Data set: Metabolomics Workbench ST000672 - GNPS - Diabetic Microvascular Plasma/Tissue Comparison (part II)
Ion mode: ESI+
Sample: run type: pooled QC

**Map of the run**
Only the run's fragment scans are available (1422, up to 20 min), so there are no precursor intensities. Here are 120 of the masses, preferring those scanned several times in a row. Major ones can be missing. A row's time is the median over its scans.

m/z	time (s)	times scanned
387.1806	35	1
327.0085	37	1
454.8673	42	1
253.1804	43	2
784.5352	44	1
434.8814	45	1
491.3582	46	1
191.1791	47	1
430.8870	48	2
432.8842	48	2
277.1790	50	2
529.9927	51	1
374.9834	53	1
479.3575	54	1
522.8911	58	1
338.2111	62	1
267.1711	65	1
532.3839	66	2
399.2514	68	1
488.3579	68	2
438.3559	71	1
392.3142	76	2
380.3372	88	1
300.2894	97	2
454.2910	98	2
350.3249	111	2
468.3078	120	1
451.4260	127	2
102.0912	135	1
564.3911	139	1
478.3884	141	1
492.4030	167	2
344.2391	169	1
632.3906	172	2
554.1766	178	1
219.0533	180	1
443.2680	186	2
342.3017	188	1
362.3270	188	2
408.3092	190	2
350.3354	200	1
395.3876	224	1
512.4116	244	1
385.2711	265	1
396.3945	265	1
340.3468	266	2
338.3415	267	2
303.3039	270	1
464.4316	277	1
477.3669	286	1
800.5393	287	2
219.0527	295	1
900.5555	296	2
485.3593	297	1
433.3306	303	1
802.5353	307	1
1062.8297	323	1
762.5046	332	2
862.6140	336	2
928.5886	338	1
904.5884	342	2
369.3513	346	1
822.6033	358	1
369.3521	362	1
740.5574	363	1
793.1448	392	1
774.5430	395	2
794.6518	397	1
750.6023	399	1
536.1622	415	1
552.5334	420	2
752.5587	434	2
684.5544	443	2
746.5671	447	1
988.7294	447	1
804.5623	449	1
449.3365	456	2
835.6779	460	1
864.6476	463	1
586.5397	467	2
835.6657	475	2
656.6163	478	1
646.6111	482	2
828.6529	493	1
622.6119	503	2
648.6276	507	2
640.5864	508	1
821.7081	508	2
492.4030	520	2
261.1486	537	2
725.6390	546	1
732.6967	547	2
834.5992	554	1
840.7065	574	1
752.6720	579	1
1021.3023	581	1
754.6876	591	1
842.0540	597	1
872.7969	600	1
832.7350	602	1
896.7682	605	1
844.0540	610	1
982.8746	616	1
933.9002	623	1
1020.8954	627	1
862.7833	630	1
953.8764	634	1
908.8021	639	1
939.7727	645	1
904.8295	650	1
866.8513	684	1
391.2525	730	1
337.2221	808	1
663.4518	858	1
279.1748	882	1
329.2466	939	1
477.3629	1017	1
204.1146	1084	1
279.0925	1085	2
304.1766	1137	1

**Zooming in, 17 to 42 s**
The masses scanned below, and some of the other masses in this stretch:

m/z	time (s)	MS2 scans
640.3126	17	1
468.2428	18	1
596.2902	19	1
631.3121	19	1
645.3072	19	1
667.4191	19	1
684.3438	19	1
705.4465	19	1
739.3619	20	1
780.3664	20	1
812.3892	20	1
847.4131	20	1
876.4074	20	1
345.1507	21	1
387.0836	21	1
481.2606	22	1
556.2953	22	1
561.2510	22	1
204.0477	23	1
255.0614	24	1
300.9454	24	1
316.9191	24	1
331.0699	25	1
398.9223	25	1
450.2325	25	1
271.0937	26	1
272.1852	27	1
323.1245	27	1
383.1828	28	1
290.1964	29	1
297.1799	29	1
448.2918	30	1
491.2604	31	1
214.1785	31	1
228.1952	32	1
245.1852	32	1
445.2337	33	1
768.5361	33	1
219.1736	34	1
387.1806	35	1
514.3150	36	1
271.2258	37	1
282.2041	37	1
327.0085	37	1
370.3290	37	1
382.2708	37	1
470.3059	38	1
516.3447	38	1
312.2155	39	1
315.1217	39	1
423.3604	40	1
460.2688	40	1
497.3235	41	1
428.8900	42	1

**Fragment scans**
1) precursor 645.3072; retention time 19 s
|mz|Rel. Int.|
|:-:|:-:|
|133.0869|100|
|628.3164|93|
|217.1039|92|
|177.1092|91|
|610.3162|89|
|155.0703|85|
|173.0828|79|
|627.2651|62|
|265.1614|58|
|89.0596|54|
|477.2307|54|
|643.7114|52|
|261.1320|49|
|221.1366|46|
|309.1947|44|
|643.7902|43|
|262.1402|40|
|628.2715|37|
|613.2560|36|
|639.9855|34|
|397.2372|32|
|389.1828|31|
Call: By mass alone: 133.0869 C6H13O3+, 89.0596 C4H9O2+.

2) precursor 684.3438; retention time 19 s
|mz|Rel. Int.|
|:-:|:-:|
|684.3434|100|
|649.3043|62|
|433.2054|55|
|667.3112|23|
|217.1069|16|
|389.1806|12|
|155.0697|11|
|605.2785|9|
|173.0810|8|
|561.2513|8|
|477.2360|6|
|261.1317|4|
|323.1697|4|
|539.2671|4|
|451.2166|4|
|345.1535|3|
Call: C30H54NO16+; most likely C30H50O16 as [M+NH4]+. No structure assigned. (p = 0.96). Class: Carboxylic acids and derivatives.
Candidates for C30H50O16 [M+NH4]+, with the chance of each:
0.20 O=C(O)CCCCC(=O)OCCOCCOC(=O)CCCCC(=O)OCCOCCOC(=O)CCCCC(=O)OCCOCCO (in silico)
0.80 none of these
Assigned peaks:
684.3434 C30H54NO16+ (precursor)
649.3043 C30H49O15+
605.2785 C28H45O14+
539.2671 C24H43O13+
477.2360 C22H37O11+
451.2166 C20H35O11+
433.2054 C20H33O10+
389.1806 C18H29O9+
345.1535 C16H25O8+
323.1697 C14H27O8+
261.1317 C12H21O6+
217.1069 C10H17O5+
173.0810 C8H13O4+
155.0697 C8H11O3+

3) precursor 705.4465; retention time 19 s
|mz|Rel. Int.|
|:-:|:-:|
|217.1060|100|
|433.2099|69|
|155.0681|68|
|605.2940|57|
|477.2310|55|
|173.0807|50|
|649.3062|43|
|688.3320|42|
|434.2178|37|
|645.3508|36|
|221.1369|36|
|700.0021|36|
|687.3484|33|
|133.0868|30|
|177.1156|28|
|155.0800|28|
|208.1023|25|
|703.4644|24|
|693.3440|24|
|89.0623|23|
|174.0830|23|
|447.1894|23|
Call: By mass alone: 133.0868 C6H13O3+.

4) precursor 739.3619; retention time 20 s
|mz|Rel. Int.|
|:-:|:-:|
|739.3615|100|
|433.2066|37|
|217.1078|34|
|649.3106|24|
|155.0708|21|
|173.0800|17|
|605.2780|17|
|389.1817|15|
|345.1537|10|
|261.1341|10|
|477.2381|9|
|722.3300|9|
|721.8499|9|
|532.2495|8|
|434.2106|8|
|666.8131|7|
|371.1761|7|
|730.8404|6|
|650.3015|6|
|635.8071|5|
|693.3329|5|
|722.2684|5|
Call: By mass alone: 155.0708 C8H11O3+.

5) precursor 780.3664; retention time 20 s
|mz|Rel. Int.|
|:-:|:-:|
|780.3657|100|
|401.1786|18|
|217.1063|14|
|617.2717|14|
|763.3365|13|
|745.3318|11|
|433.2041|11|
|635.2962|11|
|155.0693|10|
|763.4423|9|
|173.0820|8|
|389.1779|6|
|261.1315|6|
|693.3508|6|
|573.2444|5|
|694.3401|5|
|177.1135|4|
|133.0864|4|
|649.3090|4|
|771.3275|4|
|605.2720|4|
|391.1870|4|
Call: Mass differences fit H2O + NH3 to 745.3318. By mass alone: 133.0864 C6H13O3+.

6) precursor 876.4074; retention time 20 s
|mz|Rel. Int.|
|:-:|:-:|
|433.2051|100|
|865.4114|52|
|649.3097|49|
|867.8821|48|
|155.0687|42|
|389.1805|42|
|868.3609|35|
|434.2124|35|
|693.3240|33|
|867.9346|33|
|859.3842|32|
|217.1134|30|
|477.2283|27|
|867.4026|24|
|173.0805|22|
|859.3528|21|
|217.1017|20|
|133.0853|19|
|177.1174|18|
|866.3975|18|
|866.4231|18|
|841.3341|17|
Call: Mass differences fit NH3 to 859.3842.

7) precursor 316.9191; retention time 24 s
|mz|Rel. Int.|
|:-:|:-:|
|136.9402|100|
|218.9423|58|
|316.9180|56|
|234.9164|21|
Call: Reads as salt cluster ion (C4H9O8PNaK2+). (p = 0.97)

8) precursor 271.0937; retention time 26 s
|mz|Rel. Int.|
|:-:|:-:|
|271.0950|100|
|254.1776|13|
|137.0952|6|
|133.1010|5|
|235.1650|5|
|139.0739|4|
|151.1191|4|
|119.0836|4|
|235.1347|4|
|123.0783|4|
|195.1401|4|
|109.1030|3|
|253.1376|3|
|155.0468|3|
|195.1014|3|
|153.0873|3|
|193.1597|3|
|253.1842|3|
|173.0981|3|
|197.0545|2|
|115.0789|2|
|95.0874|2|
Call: By mass alone: 133.1010 C10H13+.

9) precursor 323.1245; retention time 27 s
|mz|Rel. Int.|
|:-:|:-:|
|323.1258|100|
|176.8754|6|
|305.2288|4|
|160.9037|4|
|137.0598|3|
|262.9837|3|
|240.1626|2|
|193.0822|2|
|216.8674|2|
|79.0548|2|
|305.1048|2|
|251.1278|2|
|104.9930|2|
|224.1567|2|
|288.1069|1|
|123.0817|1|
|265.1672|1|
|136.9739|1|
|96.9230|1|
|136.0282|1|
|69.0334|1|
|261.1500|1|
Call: By mass alone: 79.0548 C6H7+.

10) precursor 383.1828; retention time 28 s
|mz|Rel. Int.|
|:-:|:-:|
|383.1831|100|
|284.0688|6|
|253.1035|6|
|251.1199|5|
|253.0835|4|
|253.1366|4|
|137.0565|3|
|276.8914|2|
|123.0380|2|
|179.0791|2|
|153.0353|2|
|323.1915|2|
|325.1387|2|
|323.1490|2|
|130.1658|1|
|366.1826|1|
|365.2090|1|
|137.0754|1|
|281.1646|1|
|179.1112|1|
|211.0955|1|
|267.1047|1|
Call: Unknown.

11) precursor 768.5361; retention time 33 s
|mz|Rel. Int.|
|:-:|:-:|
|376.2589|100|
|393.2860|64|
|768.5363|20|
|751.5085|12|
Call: [2M+NH4]+ of C21H33N3O3; best candidate, uncertain: CC(C)(C)C(=O)Nc1cc(NC(=O)C(C)(C)C)cc(NC(=O)C(C)(C)C)c1. This ion alone may not settle the call. (p = 0.53).
Assigned peaks:
768.5363 C42H70N7O6+ (precursor)
751.5085 C42H67N6O6+
393.2860 C21H37N4O3+
376.2589 C21H34N3O3+

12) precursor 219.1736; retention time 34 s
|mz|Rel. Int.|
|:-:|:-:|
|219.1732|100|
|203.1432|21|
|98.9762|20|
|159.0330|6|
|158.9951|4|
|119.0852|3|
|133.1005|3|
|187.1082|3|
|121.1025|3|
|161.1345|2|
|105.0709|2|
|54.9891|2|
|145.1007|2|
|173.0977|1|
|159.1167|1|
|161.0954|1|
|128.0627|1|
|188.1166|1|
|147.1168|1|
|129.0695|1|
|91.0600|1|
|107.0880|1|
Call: The ion is C15H23O+.

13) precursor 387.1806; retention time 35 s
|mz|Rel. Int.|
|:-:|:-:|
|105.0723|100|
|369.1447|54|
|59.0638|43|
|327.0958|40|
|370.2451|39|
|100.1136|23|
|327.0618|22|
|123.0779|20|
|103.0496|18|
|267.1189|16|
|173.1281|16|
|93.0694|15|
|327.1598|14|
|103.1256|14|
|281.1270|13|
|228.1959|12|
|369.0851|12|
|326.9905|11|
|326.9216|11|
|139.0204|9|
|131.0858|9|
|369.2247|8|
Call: Mass differences fit C2H4O2 to 327.1598. By mass alone: 131.0858 C10H11+, 103.0496 C3H7N2O2+, 93.0694 C7H9+.

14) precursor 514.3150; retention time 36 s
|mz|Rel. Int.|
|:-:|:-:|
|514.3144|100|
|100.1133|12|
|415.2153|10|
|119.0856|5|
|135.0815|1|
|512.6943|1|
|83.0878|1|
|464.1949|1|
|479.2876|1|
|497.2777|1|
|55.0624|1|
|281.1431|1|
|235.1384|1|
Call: By mass alone: 135.0815 C9H11O+, 119.0856 C9H11+, 100.1133 C6H14N+. Tentative formulas, best first: C30H44NO6+, score 0.40.

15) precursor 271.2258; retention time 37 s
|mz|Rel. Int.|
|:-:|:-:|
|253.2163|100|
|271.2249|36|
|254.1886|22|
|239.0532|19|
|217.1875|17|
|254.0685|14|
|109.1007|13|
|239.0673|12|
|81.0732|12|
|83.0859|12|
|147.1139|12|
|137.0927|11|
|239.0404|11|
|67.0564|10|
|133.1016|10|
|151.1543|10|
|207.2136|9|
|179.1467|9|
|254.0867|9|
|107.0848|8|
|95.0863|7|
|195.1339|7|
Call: The ion is C16H31O3+.

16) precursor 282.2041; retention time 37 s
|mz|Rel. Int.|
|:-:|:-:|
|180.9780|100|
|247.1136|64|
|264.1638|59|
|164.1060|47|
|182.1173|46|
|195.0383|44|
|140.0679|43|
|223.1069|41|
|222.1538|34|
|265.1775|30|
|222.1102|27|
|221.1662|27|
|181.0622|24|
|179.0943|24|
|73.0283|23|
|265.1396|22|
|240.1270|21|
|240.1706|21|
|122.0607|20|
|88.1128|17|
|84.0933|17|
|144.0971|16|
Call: Mass differences fit NH3 to 265.1775. By mass alone: 88.1128 C5H14N+, 73.0283 C3H5O2+.

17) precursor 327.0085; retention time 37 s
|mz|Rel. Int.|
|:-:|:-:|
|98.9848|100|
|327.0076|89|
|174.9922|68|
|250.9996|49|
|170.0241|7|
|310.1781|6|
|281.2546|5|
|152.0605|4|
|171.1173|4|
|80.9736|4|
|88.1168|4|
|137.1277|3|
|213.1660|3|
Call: Tentative composition C9H19Cl3O4P+. (p = 0.80).
Candidates for C9H18Cl3O4P [M+H]+, with the chance of each:
0.19 Tris(2-chloropropyl) phosphate, CC(Cl)COP(=O)(OCC(C)Cl)OCC(C)Cl
0.17 Tris(1-chloro-2-propyl)phosphate, CC(CCl)OP(=O)(OC(C)CCl)OC(C)CCl
0.06 bis(1-chloropropan-2-yl) 2-chloropropyl phosphate, CC(Cl)COP(=O)(OC(C)CCl)OC(C)CCl
0.04 1-chloropropan-2-yl bis(2-chloropropyl) phosphate, CC(Cl)COP(=O)(OCC(C)Cl)OC(C)CCl
0.04 Tris(3-chloropropyl) phosphate, O=P(OCCCCl)(OCCCCl)OCCCCl
0.50 none of these

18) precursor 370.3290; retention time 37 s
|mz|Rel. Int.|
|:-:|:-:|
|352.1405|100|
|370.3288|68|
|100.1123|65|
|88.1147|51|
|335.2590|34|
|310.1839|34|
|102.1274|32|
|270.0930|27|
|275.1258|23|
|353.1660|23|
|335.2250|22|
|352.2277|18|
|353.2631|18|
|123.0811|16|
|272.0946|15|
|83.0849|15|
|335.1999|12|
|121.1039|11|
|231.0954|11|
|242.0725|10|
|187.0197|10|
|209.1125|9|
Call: Tentative composition C22H44NO3+. A better scan would help confirm this.

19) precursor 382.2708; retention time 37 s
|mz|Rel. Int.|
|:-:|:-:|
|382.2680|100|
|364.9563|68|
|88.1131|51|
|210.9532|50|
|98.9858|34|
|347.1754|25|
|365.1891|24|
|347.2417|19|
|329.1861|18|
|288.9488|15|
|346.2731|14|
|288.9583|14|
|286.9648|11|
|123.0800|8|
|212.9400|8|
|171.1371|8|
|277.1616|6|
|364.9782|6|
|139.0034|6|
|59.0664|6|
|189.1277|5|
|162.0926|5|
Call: By mass alone: 88.1131 C5H14N+.

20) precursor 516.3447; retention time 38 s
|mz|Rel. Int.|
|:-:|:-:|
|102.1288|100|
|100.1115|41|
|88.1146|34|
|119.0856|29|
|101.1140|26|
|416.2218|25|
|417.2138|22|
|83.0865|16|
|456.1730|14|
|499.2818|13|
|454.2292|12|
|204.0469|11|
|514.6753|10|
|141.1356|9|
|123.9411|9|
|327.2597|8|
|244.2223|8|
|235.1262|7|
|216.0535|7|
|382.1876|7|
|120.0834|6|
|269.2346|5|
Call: By mass alone: 119.0856 C9H11+, 102.1288 C6H16N+, 100.1115 C6H14N+, 83.0865 C6H11+.

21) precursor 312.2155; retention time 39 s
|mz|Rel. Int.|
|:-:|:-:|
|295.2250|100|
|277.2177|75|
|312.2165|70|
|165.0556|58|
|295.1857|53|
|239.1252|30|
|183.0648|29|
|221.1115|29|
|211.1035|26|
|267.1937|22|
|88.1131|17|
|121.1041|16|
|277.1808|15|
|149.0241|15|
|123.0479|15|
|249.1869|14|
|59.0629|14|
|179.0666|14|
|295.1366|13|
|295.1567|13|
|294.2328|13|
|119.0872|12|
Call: Tentative composition C17H30NO4+.

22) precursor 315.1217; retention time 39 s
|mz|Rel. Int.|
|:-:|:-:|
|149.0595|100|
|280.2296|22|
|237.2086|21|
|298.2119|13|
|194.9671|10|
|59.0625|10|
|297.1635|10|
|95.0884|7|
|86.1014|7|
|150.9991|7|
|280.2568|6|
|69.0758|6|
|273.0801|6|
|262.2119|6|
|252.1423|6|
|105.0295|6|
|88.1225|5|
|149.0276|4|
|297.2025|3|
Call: Tentative composition C18H19O5+. (p = 0.66).
Candidates for C18H18O5 [M+H]+, with the chance of each:
0.31 Diethylene glycol dibenzoate, O=C(OCCOCCOC(=O)c1ccccc1)c1ccccc1
0.69 none of these
Assigned peaks:
149.0595 C9H9O2+

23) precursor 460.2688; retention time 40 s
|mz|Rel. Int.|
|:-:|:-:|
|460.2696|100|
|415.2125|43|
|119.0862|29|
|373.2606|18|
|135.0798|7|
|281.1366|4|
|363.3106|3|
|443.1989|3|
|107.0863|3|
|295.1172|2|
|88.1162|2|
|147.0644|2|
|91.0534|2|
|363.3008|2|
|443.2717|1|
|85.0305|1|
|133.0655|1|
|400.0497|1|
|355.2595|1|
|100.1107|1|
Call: Tentative composition C26H38NO6+. (p = 0.59).
Assigned peaks:
460.2696 C26H38NO6+ (precursor)
415.2125 C24H31O6+
295.1172 C15H19O6+
147.0644 C6H11O4+
135.0798 C9H11O+
119.0862 C9H11+
107.0863 C8H11+
91.0534 C7H7+

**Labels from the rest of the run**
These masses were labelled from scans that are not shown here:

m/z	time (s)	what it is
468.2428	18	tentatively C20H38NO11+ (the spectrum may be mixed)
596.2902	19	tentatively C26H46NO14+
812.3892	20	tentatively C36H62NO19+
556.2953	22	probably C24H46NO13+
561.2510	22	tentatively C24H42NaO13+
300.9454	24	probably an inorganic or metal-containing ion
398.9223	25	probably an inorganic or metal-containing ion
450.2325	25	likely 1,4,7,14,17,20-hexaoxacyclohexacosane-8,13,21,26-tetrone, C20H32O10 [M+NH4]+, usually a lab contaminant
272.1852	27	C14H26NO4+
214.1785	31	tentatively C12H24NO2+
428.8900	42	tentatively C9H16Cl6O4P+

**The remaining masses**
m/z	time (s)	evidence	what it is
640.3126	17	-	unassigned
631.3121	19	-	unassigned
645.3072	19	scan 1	unassigned
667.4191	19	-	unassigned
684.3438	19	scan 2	probably C30H50O16 [M+NH4]+
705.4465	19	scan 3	unassigned
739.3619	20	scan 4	unassigned
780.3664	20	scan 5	unassigned
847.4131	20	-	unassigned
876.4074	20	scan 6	unassigned
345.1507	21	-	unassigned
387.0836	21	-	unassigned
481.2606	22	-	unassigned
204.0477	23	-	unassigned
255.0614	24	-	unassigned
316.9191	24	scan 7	probably a salt cluster ion
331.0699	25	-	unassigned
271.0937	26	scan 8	unassigned
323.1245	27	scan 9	unassigned
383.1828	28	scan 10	unassigned
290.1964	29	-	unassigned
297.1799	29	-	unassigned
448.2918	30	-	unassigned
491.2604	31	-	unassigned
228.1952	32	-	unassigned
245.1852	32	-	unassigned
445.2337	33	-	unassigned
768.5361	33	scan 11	tentatively CC(C)(C)C(=O)Nc1cc(NC(=O)C(C)(C)C)cc(NC(=O)C(C)(C)C)c1, C21H33N3O3 [2M+NH4]+, usually a lab contaminant
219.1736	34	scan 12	probably C15H23O+
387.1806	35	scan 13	unassigned
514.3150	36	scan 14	unassigned
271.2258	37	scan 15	probably C16H31O3+
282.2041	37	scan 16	unassigned
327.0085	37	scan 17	tentatively C9H19Cl3O4P+
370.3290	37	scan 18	tentatively C22H44NO3+
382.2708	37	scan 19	unassigned
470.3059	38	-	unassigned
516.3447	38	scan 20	unassigned
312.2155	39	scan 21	tentatively C17H30NO4+
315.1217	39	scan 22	tentatively C18H19O5+
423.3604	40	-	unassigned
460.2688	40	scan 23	tentatively C26H38NO6+
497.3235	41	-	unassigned